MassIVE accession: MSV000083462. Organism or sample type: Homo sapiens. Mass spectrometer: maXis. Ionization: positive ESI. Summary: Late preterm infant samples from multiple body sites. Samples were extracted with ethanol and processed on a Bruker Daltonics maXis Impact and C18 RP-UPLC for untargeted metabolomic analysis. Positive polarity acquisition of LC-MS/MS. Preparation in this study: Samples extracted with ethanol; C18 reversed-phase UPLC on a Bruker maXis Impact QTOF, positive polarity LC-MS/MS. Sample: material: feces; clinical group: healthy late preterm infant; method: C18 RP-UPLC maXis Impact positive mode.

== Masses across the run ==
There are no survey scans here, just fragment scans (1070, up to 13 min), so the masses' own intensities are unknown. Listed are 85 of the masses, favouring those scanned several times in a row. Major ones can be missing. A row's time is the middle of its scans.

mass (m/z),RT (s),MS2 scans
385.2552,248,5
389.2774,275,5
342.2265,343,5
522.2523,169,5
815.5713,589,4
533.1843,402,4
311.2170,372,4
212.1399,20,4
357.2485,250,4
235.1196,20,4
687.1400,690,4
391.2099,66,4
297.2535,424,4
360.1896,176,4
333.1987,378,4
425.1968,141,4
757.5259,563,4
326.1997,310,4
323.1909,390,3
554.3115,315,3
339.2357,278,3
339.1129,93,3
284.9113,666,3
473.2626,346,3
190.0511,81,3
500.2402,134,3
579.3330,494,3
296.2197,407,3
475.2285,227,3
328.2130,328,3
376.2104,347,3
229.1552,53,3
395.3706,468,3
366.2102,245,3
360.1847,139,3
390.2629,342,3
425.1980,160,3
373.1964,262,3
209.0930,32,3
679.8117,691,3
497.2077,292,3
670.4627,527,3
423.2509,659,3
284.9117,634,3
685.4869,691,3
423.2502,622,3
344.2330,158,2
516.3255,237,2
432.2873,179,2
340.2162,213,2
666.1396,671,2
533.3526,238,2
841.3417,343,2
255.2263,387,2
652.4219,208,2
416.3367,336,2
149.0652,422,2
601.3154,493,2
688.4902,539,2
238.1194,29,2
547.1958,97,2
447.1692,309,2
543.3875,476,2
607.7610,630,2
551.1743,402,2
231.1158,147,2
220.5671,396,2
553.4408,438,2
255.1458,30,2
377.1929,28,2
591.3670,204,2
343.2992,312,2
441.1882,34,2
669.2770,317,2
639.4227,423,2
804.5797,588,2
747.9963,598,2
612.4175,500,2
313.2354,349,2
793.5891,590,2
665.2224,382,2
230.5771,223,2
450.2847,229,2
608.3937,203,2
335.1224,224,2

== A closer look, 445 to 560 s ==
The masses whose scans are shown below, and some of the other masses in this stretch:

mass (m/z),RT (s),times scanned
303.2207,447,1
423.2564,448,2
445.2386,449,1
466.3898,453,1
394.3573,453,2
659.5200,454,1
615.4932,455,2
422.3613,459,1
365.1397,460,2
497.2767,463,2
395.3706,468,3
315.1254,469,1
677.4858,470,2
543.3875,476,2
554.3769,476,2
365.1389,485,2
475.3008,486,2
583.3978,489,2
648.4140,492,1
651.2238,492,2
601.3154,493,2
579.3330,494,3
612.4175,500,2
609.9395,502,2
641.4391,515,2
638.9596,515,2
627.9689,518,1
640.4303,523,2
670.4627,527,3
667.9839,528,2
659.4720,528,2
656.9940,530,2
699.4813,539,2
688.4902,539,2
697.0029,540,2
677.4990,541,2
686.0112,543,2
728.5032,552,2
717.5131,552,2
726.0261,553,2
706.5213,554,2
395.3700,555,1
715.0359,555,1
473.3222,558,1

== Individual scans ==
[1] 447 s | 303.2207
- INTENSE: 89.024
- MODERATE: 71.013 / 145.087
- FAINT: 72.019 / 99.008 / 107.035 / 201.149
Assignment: Ion C16H31O5+, likely [M+H]+ of C16H30O5; structure open. This scan alone may not settle the call. Estimated probability 0.81.
Structure candidates for C16H30O5 [M+H]+, most likely first:
dibutyl 2-butoxybutanedioate, CCCCOC(=O)CC(OCCCC)C(=O)OCCCC: 0.42
bis(2-methylpropyl) 2-(2-methylpropoxy)butanedioate, CC(C)COC(=O)CC(OCC(C)C)C(=O)OCC(C)C: 0.07
other: 0.51
Assigned peaks:
145.087: C7H13O3+
99.008: C4H3O3+
89.024: C3H5O3+
71.013: C3H3O2+

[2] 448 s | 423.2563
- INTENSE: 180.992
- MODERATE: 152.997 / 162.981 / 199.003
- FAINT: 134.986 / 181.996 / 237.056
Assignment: Best ion formula, uncertain: C20H40O7P+. This scan alone may not settle the call. Some main peaks are unassigned, so the spectrum may be mixed.

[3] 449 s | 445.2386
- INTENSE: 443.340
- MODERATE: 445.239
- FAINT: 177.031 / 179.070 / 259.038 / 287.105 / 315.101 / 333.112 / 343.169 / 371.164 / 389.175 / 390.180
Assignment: Best ion formula, uncertain: C20H39NaO7P+. This scan alone may not settle the call. Some main peaks are unassigned, so the spectrum may be mixed.

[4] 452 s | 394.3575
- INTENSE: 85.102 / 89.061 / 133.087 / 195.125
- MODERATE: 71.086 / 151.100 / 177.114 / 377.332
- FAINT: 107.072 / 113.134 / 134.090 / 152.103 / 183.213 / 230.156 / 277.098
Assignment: [M+NH4]+ of C21H44O5; a weak lead is 2-[2-[2-(2-tridecoxyethoxy)ethoxy]ethoxy]ethanol, CCCCCCCCCCCCCOCCOCCOCCOCCO or something close to it. Estimated probability 0.55. Class: Organooxygen compounds. This scan alone may not settle the call.
Assigned peaks:
183.213: C13H27+
113.134: C8H17+
107.072: C4H11O3+
85.102: C6H13+
71.086: C5H11+

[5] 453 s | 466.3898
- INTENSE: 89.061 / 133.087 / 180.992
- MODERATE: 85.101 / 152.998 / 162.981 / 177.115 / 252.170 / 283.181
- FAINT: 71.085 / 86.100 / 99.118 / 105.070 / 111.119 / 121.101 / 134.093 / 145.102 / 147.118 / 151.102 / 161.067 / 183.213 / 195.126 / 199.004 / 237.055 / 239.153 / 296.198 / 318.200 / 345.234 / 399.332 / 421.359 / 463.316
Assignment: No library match. No confident formula. Fragments with one fitting formula: 111.119 C8H15+, 89.061 C4H9O2+, 85.101 C6H13+, 71.085 C5H11+. Commonly read as 89.061 (polyethylene glycol unit), though other structures fit.

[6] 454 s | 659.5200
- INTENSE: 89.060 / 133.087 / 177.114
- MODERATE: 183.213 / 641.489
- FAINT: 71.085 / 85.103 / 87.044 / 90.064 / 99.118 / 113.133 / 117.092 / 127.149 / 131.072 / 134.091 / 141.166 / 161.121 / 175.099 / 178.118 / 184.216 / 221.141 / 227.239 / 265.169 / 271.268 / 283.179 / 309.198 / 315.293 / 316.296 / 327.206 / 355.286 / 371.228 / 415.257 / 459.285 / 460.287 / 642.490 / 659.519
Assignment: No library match. No confident formula. Fragments with one fitting formula: 127.149 C9H19+, 113.133 C8H17+, 89.060 C4H9O2+, 85.103 C6H13+. Commonly read as 89.060 (polyethylene glycol unit), though other structures fit.

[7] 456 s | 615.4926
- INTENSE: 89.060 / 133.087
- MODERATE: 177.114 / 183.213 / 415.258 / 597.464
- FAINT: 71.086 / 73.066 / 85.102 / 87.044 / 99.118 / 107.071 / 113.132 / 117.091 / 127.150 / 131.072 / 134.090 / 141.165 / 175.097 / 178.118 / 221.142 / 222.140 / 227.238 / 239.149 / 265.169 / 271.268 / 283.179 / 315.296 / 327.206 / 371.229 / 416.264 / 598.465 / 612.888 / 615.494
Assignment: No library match. No confident formula. Fragments with one fitting formula: 127.150 C9H19+, 89.060 C4H9O2+, 85.102 C6H13+. Commonly read as 89.060 (polyethylene glycol unit), though other structures fit.

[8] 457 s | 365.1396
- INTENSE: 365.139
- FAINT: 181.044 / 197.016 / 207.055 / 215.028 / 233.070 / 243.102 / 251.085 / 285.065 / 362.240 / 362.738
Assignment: Best ion formula, uncertain: C20H22NaO5+. This scan alone may not settle the call.

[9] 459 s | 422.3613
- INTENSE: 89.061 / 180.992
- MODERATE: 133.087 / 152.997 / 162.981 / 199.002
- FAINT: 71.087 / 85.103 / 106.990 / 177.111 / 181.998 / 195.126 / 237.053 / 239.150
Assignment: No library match. No confident formula. Fragments with one fitting formula: 89.061 C4H9O2+, 85.103 C6H13+, 71.087 C5H11+. Commonly read as 89.061 (polyethylene glycol unit), though other structures fit.

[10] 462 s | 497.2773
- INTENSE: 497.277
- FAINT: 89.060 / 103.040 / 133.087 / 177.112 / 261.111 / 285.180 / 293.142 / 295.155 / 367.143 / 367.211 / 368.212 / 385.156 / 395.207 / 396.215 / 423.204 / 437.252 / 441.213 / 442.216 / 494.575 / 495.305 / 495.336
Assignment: Best ion formula, uncertain: C24H42NaO9+. This scan alone may not settle the call. Estimated probability 0.69.
Assigned peaks:
497.277: C24H42NaO9+ precursor
441.213: C20H34NaO9+ (C4H8 lost)
437.252: C22H38NaO7+ (C2H4O2 lost)
423.204: C20H32NaO8+ (C4H10O lost)
285.180: C17H26NaO2+
177.112: C8H17O4+
133.087: C6H13O3+
103.040: C4H7O3+
89.060: C4H9O2+

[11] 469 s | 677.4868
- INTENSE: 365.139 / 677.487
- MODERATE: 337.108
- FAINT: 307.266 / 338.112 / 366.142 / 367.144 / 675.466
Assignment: Best ion formula, uncertain: C34H70NaO11+. Another ion of the same compound would help confirm this.

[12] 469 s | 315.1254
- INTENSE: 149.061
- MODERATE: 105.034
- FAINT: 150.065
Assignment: [M+H]+ of C18H18O5; probably Diethylene glycol dibenzoate, O=C(OCCOCCOC(=O)c1ccccc1)c1ccccc1 or a near isomer. Estimated probability 0.89.
Structure candidates for C18H18O5 [M+H]+, most likely first:
Diethylene glycol dibenzoate, O=C(OCCOCCOC(=O)c1ccccc1)c1ccccc1: 0.45
other: 0.55
Assigned peaks:
149.061: C9H9O2+
105.034: C7H5O+

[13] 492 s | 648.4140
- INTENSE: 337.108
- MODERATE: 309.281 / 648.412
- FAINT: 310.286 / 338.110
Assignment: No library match. Tentative formulas, best first: C36H58NO9+, score 0.09.

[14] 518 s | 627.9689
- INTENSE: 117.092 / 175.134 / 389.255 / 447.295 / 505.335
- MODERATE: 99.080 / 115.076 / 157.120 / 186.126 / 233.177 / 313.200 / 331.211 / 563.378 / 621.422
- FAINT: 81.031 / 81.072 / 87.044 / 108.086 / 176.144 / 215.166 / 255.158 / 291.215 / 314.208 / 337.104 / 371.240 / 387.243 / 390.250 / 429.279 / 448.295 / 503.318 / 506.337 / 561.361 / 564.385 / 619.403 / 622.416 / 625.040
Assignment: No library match. No confident formula. Fragments with one fitting formula: 87.044 C4H7O2+, 81.072 C6H9+.

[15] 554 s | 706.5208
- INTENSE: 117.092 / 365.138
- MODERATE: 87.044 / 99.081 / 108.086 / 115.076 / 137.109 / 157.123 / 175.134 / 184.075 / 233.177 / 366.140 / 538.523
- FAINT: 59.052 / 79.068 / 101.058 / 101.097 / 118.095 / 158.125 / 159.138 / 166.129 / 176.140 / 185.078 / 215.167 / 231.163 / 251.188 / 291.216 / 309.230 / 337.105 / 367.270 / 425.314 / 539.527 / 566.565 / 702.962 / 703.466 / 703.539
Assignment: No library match. No confident formula. Fragments with one fitting formula: 137.109 C8H13N2+, 87.044 C4H7O2+.

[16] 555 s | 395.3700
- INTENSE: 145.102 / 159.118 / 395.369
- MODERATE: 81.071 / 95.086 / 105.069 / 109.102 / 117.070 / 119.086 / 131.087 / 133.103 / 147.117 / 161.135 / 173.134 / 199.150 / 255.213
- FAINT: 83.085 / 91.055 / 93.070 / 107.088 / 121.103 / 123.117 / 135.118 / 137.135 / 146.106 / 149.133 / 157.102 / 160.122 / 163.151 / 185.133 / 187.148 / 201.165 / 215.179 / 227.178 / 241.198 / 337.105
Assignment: Ion C29H47+, likely [M+H-2H2O]+ of C29H50O2; structure open. Estimated probability 0.90. Class: Steroids and steroid derivatives.
Assigned peaks:
395.369: C29H47+ precursor
255.213: C19H27+
241.198: C18H25+
227.178: C17H23+
215.179: C16H23+
201.165: C15H21+
199.150: C15H19+
187.148: C14H19+
185.133: C14H17+
173.134: C13H17+
161.135: C12H17+
159.118: C12H15+
157.102: C12H13+
149.133: C11H17+
147.117: C11H15+
145.102: C11H13+
135.118: C10H15+
133.103: C10H13+
131.087: C10H11+
123.117: C9H15+
119.086: C9H11+
117.070: C9H9+
109.102: C8H13+
107.088: C8H11+
105.069: C8H9+
95.086: C7H11+
93.070: C7H9+
91.055: C7H7+
83.085: C6H11+
81.071: C6H9+

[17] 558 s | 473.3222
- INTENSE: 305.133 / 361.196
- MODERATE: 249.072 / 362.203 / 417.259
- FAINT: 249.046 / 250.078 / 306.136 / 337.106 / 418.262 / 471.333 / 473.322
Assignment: Ion C29H46O3P+, likely [M+H]+ of C29H45O3P; structure open. Estimated probability 0.94. Class: Benzene and substituted derivatives.
Structure candidates for C29H45O3P [M+H]+, most likely first:
CC(C)(C)c1ccc(OP(C)(=O)Oc2ccc(C(C)(C)C)cc2C(C)(C)C)c(C(C)(C)C)c1: 0.25
bis(2,4-ditert-butylphenyl) methyl phosphite, COP(Oc1ccc(C(C)(C)C)cc1C(C)(C)C)Oc1ccc(C(C)(C)C)cc1C(C)(C)C: 0.14
Cc1cc(C(C)(C)C)c(OP(O)Oc2ccc(C(C)(C)C)cc2C(C)(C)C)c(C(C)(C)C)c1: 0.11
other: 0.50
Assigned peaks:
473.322: C29H46O3P+ precursor
417.259: C25H38O3P+ (C4H8 lost)
361.196: C21H30O3P+
305.133: C17H22O3P+

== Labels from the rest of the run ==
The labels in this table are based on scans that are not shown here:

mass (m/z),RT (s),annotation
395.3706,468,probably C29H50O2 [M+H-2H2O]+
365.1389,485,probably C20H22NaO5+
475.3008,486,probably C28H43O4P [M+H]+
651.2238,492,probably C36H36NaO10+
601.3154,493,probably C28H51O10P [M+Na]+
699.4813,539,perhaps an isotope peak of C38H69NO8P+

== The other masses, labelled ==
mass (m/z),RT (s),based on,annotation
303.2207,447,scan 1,probably C16H30O5 [M+H]+
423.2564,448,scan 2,tentatively C20H40O7P+ (the spectrum may be mixed)
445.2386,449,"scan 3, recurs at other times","tentatively C20H39NaO7P+ (the spectrum may be mixed) (perhaps background, or a peak's tail)"
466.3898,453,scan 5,unknown
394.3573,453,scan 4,"tentatively 2-[2-[2-(2-tridecoxyethoxy)ethoxy]ethoxy]ethanol or an isomer, C21H44O5 [M+NH4]+, usually a lab contaminant"
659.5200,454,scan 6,unknown
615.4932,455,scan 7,unknown
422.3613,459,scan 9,unknown
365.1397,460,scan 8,tentatively C20H22NaO5+
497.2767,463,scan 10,tentatively C24H42NaO9+
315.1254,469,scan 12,"likely Diethylene glycol dibenzoate or an isomer, C18H18O5 [M+H]+, usually a lab contaminant"
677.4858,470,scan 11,tentatively C34H70NaO11+
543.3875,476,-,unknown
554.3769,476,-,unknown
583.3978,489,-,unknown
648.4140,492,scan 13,unknown
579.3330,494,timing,probably [M+H]+ of the molecule that gives 601.3154 (C28H51O10P)
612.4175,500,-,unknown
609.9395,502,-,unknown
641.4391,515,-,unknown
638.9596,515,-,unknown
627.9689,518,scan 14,unknown
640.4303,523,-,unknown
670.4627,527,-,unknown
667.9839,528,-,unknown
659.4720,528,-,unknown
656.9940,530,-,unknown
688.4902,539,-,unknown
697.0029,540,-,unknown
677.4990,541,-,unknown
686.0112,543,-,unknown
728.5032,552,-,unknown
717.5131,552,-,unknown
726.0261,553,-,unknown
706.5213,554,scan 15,unknown
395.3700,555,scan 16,probably C29H50O2 [M+H-2H2O]+
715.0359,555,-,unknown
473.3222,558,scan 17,probably C29H45O3P [M+H]+

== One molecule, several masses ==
- At 493 s, 2 masses probably come from one molecule, C28H51O10P: 601.3154 [M+Na]+ and 579.3330 [M+H]+.